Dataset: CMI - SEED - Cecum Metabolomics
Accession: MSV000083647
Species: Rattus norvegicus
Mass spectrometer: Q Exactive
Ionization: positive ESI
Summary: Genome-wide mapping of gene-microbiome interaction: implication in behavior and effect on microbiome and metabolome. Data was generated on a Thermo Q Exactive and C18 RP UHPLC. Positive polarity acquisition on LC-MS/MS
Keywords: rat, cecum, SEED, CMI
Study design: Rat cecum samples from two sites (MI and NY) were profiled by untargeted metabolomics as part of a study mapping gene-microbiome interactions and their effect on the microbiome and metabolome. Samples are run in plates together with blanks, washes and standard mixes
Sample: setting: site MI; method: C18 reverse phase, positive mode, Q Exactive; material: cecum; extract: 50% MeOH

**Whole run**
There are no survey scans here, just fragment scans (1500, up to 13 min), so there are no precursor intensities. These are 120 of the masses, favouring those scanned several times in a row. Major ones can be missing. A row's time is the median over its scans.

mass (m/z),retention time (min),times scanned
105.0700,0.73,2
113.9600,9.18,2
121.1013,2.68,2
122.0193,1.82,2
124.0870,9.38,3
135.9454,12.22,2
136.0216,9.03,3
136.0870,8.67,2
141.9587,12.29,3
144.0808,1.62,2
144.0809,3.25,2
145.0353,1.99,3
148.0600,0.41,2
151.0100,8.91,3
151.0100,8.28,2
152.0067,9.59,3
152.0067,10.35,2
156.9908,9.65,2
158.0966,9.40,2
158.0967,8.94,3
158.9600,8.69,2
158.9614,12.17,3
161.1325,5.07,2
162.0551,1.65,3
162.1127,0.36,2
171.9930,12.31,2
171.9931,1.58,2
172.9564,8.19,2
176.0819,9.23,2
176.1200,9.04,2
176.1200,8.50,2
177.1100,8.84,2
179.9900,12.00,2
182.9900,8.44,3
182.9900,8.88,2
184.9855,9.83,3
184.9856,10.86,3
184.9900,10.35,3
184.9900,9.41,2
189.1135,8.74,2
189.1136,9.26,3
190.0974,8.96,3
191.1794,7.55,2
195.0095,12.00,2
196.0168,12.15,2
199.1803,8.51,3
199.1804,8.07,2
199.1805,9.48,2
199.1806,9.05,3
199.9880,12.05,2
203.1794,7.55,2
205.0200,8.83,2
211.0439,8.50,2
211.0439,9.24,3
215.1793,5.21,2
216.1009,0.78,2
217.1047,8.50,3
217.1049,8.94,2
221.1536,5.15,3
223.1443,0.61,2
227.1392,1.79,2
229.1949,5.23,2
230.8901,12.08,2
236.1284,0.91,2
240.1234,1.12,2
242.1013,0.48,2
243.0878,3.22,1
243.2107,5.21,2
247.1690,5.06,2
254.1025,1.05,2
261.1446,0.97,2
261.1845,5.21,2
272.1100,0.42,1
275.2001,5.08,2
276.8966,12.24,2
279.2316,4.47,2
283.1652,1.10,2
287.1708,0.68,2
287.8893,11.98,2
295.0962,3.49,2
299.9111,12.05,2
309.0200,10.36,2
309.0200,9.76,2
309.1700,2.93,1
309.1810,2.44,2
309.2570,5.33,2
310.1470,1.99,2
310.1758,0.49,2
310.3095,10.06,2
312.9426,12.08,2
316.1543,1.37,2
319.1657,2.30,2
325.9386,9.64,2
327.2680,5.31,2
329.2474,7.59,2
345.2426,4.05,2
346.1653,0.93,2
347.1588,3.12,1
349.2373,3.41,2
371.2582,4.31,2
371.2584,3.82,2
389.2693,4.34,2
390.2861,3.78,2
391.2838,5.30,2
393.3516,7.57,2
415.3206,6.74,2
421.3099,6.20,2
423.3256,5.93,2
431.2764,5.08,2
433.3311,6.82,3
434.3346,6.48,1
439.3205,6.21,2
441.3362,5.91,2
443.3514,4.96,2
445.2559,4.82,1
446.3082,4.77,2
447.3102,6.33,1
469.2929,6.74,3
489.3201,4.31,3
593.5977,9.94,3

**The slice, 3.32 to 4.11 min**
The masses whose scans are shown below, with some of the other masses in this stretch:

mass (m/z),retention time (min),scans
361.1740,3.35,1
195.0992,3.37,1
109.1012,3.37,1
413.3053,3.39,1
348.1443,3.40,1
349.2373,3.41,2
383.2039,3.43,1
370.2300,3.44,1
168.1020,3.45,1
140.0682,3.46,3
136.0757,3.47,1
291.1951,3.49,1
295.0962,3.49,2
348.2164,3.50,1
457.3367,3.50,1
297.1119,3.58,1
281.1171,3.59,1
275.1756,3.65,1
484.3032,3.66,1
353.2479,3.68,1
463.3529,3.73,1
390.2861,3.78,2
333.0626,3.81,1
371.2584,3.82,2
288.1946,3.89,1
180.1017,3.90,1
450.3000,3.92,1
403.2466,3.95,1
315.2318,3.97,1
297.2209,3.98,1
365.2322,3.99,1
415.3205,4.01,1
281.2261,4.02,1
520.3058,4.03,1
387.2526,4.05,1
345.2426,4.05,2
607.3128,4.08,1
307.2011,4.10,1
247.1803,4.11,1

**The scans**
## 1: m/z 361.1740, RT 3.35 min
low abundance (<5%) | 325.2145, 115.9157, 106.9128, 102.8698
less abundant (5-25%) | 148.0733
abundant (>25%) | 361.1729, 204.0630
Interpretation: Tentative composition C17H26N2NaO5+. This scan alone may not settle the call. Confidence 0.75.

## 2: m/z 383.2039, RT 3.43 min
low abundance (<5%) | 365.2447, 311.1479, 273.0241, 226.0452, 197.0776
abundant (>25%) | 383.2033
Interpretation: Tentative composition C18H32NaO7+. Confidence 0.51.
Possible structures for C18H32O7 [M+Na]+ (probability): Tributyl citrate, CCCCOC(=O)CC(O)(CC(=O)OCCCC)C(=O)OCCCC 0.11 | none of these 0.89

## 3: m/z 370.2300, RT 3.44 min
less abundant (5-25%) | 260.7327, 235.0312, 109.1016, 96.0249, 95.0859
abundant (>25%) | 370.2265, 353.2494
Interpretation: Small ions: 109.1016 C8H13+, 95.0859 C7H11+.

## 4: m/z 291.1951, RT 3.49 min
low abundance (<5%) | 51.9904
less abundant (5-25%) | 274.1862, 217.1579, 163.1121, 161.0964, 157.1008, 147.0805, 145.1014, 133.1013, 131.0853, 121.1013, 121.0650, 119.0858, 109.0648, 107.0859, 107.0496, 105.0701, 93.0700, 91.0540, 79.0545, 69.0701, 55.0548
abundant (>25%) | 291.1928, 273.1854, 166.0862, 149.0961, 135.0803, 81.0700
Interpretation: Precursor loses H2O to 273.1854. Small ions: 149.0961 C10H13O+, 145.1014 C11H13+, 135.0803 C9H11O+, 109.0648 C7H9O+, 81.0700 C6H9+.

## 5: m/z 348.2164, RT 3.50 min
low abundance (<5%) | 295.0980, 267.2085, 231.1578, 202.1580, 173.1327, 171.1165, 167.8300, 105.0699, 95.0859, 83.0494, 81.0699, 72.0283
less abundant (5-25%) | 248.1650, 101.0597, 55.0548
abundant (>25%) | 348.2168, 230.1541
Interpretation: Tentative composition C20H30NO4+. Confidence 0.89.
Possible structures for C20H30NO4 [M]+ (probability): O=C(O)CCCCCCCC=Cc1cccc[n+]1CCCCC(=O)O (in silico) 0.13 | O=C(O)CCCCCCCC=Cc1ccc[n+](CCCCC(=O)O)c1 (in silico) 0.04 | none of these 0.83

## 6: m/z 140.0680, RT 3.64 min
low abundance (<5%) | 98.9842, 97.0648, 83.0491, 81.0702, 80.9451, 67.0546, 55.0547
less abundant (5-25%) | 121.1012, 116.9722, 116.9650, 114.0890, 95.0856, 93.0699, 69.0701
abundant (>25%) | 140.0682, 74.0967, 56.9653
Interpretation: Tentative composition C5H11NNaO2+. The call may need more than this one scan.

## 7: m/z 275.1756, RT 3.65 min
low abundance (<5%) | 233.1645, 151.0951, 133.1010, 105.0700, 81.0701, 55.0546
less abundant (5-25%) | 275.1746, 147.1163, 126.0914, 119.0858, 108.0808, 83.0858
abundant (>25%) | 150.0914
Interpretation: C16H23N2O2+; most likely C16H22N2O2 as [M+H]+. No structure assigned. Confidence 0.71.

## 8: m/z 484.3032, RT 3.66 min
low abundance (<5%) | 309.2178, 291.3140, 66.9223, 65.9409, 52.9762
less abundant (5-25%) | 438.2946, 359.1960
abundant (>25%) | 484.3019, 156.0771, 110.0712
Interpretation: C24H42N3O7+; most likely C24H41N3O7 as [M+H]+. No structure assigned. Confidence 0.80. Class: Carboxylic acids and derivatives.
Possible structures for C24H41N3O7 [M+H]+ (probability): CC(CCCCCCCCCC(=O)NC(Cc1cnc[nH]1)C(=O)O)OC1OC(C)C(O)CC1O (in silico) 0.11 | none of these 0.89

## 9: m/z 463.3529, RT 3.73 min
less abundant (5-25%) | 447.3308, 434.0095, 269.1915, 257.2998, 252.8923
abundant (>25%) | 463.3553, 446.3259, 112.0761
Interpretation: Precursor loses NH3 to 446.3259. Tentative composition C27H47N2O4+. Confidence 0.82.

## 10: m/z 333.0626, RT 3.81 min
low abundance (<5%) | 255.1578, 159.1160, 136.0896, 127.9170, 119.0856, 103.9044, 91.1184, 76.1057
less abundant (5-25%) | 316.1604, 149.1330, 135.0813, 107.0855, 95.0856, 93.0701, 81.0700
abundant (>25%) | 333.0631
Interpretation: Likely Sulfadimethoxine, COc1cc(NS(=O)(=O)c2ccc(N)cc2)nc(OC)n1 (C12H14N4O4S, [M+Na]+). Confidence 0.74. Class: Benzene and substituted derivatives. This ion alone may not settle the call.

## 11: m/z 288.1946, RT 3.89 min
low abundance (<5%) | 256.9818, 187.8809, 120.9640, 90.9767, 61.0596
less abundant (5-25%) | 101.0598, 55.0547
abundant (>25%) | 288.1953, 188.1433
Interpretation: Tentative composition C18H26NO2+. This scan alone may not settle the call. Confidence 0.71.

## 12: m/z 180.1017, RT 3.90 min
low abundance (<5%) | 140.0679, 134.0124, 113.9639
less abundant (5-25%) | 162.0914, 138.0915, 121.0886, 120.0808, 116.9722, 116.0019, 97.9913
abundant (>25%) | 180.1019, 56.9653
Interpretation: Precursor loses H2O to 162.0914, C2H2O to 138.0915, C2H4O2 to 120.0808. The ion is C10H14NO2+.

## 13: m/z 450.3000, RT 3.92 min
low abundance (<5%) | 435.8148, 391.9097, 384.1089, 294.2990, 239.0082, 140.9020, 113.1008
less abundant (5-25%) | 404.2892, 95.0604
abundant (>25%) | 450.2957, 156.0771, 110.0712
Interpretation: Small ions: 110.0712 C5H8N3+, 95.0604 C5H7N2+. Often a marker: 110.0712 (histidine immonium); isomers are possible.

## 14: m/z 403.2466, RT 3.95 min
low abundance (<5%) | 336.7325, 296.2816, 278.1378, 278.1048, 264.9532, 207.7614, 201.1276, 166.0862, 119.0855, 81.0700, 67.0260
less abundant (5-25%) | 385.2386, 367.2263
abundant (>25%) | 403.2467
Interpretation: Precursor loses 2 H2O to 367.2263. C24H35O5+; most likely C24H34O5 as [M+H]+. No structure assigned. Confidence 0.73. Class: Steroids and steroid derivatives. This scan alone may not settle the call.
Possible structures for C24H34O5 [M+H]+ (probability): Dehydrocholic acid, CC(CCC(=O)O)C1CCC2C3C(=O)CC4CC(=O)CCC4(C)C3CC(=O)C12C 0.08 | Bufogenin B, CC12CCC(O)CC1CCC1C2CCC2(C)C(c3ccc(=O)oc3)C(O)CC12O 0.07 | CC12CCC(O)CC1CCC1C2CCC2(C)C(c3ccoc(=O)c3)C(O)CC12O 0.05 | none of these 0.80

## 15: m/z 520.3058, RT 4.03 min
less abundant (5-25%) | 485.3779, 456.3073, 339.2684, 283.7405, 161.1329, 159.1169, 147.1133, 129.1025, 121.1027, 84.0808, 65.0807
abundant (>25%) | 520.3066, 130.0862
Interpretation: Tentative composition C27H47NNaO5S+. This scan alone may not settle the call. Confidence 0.85.

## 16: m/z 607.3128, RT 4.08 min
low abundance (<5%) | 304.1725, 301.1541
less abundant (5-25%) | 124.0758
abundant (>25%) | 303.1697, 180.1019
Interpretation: Tentative composition C33H43N4O7+. Confidence 0.89. Class: Tetrapyrroles and derivatives.

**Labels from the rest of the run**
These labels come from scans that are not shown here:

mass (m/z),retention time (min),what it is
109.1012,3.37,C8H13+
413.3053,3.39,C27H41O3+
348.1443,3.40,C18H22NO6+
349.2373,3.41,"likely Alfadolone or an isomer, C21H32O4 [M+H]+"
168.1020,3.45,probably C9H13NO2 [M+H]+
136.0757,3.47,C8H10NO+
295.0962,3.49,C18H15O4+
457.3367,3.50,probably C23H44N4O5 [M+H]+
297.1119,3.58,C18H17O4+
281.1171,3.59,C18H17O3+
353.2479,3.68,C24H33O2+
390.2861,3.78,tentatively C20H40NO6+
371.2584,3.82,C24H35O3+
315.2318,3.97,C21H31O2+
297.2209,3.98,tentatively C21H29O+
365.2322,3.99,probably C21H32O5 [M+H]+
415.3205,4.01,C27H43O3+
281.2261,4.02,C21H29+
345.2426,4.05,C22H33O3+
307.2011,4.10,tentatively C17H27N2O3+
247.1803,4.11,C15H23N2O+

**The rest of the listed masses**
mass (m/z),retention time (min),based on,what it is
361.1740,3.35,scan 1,tentatively C17H26N2NaO5+
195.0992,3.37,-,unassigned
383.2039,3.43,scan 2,tentatively C18H32NaO7+
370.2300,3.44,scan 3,unassigned
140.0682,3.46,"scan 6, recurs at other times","tentatively C5H11NNaO2+ (perhaps background, or a peak's tail)"
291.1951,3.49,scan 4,unassigned
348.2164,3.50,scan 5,tentatively C20H30NO4+
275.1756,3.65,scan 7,probably C16H22N2O2 [M+H]+
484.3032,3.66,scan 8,probably C24H41N3O7 [M+H]+
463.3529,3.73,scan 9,tentatively C27H47N2O4+
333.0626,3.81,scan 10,"likely Sulfadimethoxine, C12H14N4O4S [M+Na]+, often an added standard"
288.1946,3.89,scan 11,tentatively C18H26NO2+
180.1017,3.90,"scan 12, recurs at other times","probably C10H14NO2+ (perhaps background, or a peak's tail)"
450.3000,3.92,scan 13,unassigned
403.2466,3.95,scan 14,probably C24H34O5 [M+H]+
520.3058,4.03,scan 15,tentatively C27H47NNaO5S+
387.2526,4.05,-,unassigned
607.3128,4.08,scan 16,tentatively C33H43N4O7+